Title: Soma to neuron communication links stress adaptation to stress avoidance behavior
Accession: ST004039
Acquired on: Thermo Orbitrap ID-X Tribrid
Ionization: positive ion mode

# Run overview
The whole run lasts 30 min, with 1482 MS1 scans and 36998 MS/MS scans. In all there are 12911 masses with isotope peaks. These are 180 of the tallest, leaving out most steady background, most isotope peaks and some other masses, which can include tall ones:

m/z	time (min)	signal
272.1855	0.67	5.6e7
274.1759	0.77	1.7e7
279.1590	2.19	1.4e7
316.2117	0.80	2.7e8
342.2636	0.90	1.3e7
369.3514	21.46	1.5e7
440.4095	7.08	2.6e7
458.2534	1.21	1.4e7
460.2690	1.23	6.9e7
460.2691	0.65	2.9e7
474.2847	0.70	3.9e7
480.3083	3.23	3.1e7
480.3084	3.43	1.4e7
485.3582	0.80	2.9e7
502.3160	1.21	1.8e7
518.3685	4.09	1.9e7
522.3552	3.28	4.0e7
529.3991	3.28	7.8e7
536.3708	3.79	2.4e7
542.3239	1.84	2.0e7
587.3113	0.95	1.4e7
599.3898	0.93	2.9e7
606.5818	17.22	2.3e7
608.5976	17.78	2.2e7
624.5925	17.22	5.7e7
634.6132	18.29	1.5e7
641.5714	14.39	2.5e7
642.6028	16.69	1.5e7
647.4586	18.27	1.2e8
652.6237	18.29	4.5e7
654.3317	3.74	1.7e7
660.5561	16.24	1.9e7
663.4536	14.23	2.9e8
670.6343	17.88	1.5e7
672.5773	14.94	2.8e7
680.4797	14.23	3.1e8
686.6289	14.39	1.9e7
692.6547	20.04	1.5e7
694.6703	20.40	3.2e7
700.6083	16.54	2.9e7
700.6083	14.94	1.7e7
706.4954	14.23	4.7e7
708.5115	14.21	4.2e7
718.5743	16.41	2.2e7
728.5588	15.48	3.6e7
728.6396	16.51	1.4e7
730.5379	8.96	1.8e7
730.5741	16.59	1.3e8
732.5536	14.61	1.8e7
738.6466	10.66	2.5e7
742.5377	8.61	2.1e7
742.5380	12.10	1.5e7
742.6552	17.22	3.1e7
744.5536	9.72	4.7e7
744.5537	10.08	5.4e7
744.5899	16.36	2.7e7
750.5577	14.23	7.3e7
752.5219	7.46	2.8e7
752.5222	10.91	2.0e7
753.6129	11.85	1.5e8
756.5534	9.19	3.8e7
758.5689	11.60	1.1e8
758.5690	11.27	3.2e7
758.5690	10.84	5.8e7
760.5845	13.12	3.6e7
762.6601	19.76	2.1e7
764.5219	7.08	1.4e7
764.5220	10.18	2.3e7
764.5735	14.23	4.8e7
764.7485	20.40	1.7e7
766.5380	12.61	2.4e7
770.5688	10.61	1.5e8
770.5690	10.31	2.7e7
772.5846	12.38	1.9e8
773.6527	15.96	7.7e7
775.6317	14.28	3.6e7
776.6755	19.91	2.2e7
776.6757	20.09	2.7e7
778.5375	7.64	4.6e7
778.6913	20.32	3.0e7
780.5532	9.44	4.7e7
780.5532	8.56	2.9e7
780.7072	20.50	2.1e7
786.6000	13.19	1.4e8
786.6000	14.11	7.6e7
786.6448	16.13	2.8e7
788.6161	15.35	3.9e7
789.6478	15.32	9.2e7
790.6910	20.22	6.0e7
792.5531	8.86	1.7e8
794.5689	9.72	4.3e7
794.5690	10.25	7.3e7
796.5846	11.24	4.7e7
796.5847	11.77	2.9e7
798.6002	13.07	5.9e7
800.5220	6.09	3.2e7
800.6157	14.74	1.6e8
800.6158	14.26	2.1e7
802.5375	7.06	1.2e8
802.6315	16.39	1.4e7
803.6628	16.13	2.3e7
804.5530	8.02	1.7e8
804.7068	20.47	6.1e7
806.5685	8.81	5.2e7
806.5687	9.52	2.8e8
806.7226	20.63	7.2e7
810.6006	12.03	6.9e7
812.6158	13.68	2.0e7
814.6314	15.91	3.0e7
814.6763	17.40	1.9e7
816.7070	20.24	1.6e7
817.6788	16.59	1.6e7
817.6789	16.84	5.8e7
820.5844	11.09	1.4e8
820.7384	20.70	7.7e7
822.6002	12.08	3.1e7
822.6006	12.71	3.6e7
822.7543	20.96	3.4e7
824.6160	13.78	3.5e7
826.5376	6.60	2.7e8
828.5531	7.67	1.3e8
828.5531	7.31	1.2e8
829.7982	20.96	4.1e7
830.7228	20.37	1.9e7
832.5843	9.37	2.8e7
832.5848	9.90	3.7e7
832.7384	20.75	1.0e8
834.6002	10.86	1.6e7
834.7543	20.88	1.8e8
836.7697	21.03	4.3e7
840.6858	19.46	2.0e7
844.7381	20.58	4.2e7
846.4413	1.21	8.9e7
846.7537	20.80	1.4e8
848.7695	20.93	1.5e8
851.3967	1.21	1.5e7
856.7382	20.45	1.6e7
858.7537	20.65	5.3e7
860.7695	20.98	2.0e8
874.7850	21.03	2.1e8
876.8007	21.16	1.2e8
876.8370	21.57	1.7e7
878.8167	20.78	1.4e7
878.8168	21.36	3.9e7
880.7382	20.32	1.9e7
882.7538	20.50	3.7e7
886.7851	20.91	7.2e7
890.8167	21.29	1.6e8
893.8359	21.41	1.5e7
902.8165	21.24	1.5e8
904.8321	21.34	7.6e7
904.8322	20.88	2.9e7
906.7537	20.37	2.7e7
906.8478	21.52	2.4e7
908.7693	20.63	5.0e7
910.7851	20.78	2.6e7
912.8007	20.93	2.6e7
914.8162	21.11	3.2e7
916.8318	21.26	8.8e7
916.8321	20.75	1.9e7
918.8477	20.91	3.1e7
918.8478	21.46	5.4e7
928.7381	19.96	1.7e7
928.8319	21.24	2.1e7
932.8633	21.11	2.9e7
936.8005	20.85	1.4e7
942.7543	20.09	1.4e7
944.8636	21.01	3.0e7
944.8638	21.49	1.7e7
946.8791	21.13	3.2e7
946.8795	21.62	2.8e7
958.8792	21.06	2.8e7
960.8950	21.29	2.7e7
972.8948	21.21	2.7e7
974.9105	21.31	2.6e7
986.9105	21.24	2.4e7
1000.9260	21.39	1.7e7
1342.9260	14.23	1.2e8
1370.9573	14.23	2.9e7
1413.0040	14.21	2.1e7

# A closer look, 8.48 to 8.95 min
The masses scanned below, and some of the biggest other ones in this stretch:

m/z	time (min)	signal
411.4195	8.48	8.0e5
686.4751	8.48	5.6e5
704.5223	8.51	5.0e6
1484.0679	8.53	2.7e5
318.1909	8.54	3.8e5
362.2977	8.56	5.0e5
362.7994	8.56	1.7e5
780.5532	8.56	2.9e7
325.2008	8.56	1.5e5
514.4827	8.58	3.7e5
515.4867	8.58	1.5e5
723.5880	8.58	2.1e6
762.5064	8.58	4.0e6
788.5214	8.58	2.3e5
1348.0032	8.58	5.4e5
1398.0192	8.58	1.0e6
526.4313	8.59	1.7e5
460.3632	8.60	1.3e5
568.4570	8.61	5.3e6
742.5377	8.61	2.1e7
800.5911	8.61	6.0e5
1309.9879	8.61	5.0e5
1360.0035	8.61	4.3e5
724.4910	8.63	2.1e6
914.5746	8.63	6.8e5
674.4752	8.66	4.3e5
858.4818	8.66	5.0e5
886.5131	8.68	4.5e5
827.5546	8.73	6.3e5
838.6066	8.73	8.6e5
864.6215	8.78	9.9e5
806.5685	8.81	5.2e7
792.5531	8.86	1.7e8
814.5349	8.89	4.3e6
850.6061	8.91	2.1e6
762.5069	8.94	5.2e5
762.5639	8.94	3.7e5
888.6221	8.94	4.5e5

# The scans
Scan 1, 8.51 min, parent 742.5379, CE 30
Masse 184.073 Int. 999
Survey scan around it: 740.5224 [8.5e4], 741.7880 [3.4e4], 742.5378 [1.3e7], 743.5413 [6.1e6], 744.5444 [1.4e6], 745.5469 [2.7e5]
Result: Likely formula C41H76NO8P ([M+H]+, ion C41H77NO8P+). Estimated probability 0.98. Likely class: Glycerophospholipids.
Peaks: 184.073 C5H15NO4P+

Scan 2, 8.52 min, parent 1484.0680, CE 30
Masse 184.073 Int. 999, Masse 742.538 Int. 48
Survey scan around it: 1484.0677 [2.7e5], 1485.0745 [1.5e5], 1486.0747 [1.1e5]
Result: Ion formula probably C82H153N2O16P2+.
Peaks: 184.073 C5H15NO4P+

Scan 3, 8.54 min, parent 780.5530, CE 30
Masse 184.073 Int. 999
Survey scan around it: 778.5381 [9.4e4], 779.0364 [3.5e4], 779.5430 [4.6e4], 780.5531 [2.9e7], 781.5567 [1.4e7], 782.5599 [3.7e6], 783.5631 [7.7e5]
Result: Likely formula C44H78NO8P ([M+H]+, ion C44H79NO8P+). Estimated probability 1.00. Likely class: Glycerophospholipids.
Peaks: 184.073 C5H15NO4P+

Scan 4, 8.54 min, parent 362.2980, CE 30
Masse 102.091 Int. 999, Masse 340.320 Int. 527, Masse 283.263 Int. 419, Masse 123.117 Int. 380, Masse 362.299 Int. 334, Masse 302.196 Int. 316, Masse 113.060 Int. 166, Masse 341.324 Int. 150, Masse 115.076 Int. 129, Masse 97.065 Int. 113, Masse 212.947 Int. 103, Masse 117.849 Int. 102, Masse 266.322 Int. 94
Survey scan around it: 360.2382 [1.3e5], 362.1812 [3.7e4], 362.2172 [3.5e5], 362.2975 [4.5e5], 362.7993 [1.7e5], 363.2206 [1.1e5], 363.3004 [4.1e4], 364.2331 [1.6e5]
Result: Low-mass fragments fit 123.117 C9H15+, 102.091 C5H12NO+, 97.065 C6H9O+. The spectrum may be mixed.

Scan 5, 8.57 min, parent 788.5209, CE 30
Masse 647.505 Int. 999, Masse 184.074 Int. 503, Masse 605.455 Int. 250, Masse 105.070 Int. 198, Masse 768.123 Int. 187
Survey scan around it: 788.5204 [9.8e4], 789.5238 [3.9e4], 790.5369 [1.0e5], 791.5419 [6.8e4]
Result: Ion formula probably C45H75NO8P+.

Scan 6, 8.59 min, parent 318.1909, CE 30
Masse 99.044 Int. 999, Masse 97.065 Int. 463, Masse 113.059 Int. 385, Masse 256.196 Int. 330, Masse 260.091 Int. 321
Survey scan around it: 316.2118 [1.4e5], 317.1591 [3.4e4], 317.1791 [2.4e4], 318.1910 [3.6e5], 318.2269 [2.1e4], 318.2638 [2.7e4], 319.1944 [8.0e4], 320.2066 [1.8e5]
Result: Ion formula probably C15H28NO6+. Estimated probability 0.76.
Peaks: 113.059 C6H9O2+ | 99.044 C5H7O2+ | 97.065 C6H9O+

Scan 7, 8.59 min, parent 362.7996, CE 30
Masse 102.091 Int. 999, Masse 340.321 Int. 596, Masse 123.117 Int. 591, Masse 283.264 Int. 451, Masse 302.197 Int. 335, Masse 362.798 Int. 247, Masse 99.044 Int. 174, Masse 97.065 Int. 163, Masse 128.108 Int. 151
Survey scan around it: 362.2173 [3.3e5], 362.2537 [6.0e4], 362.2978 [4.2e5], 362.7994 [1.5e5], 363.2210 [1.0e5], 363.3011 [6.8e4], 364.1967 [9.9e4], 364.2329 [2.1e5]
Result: Low-mass fragments fit 123.117 C9H15+, 102.091 C5H12NO+, 97.065 C6H9O+. The spectrum may be mixed.

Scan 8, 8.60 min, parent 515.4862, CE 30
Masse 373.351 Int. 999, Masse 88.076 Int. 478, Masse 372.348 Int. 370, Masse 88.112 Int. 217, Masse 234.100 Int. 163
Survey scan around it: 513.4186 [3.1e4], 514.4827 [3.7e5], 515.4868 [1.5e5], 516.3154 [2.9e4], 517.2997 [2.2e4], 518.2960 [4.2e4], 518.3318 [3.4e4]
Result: Ion formula probably C31H64NO4+. The selected precursor is its M+1 isotope peak.

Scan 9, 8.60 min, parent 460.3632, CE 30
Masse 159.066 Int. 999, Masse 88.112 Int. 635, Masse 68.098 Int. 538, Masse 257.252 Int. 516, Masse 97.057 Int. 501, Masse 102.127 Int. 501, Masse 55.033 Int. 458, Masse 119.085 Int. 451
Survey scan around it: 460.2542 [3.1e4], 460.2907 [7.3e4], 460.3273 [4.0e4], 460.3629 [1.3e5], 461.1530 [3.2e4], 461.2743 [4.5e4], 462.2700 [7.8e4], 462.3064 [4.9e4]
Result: The ion is C25H50NO6+. A better scan would help confirm this. Estimated probability 0.95. The spectrum may be mixed.
Peaks: 159.066 C7H11O4+ | 119.085 C9H11+

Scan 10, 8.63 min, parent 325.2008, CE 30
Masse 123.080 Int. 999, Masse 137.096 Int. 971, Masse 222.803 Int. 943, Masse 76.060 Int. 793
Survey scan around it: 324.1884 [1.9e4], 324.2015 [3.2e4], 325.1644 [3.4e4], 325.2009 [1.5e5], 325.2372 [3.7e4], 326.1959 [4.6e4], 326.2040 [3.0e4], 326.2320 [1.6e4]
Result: Ion formula probably C18H29O5+. Estimated probability 0.56.
Peaks: 137.096 C9H13O+ | 123.080 C8H11O+

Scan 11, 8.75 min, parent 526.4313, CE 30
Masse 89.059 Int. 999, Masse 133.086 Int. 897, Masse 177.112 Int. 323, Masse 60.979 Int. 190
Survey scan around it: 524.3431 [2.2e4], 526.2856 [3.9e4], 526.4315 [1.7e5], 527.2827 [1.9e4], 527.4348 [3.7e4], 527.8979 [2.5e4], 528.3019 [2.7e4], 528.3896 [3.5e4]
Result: Likely formula C27H56O8 ([M+NH4]+, ion C27H60NO8+). Estimated probability 0.95. Likely class: Organooxygen compounds.
Possible structures for C27H56O8 [M+NH4]+ (probability): CCCCCCCCCCCCCOCCOCCOCCOCCOCCOCCOCCO: 0.19 | CCCCCCCCCCCC(C)OCCOCCOCCOCCOCCOCCOCCO (in silico): 0.10 | other: 0.71

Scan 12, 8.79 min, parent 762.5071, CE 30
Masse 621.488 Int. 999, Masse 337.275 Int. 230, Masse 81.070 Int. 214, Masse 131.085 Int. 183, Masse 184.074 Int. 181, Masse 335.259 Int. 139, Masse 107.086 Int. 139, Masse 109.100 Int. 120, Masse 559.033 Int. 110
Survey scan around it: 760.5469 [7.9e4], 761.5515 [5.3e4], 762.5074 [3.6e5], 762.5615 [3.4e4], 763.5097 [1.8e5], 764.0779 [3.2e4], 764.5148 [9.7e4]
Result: The ion is C43H73NO8P+. Estimated probability 1.00. Likely class: Glycerophospholipids.
Peaks: 621.488 C37H68NO4P+• | 184.074 C5H15NO4P+ | 131.085 C10H11+ | 109.100 C8H13+ | 107.086 C8H11+ | 81.070 C6H9+

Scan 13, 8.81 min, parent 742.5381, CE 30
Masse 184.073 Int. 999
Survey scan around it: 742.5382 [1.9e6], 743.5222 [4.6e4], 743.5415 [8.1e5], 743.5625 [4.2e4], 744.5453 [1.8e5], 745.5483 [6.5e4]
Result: Likely formula C41H76NO8P ([M+H]+, ion C41H77NO8P+). Estimated probability 0.98. Likely class: Glycerophospholipids.
Peaks: 184.073 C5H15NO4P+

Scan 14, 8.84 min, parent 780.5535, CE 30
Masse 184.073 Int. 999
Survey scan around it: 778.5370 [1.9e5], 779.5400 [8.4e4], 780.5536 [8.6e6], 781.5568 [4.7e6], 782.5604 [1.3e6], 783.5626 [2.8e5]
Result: Likely formula C44H78NO8P ([M+H]+, ion C44H79NO8P+). Estimated probability 1.00. Likely class: Glycerophospholipids.
Peaks: 184.073 C5H15NO4P+

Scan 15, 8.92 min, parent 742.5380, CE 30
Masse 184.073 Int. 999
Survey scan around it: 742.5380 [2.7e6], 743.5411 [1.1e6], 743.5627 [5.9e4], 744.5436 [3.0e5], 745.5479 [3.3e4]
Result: Likely formula C41H76NO8P ([M+H]+, ion C41H77NO8P+). Estimated probability 0.98. Likely class: Glycerophospholipids.
Peaks: 184.073 C5H15NO4P+

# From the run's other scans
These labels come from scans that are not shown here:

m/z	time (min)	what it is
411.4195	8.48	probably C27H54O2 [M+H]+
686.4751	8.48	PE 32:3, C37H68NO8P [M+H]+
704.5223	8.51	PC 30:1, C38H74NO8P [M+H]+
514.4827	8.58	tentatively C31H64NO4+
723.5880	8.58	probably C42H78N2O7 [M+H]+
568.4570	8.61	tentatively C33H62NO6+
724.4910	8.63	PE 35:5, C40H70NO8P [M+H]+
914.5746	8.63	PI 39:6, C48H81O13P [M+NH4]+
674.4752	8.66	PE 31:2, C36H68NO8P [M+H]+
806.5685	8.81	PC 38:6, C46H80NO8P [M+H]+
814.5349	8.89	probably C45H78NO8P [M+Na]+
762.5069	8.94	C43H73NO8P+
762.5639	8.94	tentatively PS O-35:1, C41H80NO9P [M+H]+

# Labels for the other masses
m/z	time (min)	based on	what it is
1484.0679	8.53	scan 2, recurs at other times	tentatively C82H153N2O16P2+ (perhaps background, or a peak's tail)
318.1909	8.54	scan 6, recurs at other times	tentatively C15H28NO6+ (perhaps background, or a peak's tail)
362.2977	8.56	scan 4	unlabelled
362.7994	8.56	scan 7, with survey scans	probably an isotope peak of 362.2977
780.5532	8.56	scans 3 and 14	probably C44H78NO8P [M+H]+
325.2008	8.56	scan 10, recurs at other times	tentatively C18H29O5+ (perhaps background, or a peak's tail)
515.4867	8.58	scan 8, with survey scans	probably an isotope peak of 514.4827
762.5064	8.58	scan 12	C43H73NO8P+
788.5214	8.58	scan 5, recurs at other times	tentatively C45H75NO8P+ (perhaps background, or a peak's tail)
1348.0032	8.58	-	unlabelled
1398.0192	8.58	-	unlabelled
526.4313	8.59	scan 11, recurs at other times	probably C27H56O8 [M+NH4]+ (perhaps background, or a peak's tail)
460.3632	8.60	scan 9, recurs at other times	probably C25H50NO6+ (the spectrum may be mixed) (perhaps background, or a peak's tail)
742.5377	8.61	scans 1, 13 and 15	probably C41H76NO8P [M+H]+
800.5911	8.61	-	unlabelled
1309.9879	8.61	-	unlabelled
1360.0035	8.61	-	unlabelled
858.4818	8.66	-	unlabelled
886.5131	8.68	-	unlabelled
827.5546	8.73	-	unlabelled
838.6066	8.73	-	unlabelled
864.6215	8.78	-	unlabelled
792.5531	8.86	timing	probably [M+H]+ of the molecule that gives 814.5349 (C45H78NO8P)
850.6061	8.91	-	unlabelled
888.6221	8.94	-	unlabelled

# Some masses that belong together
- At 8.89 min, 2 masses probably come from one molecule, C45H78NO8P: 814.5349 [M+Na]+ and 792.5531 [M+H]+.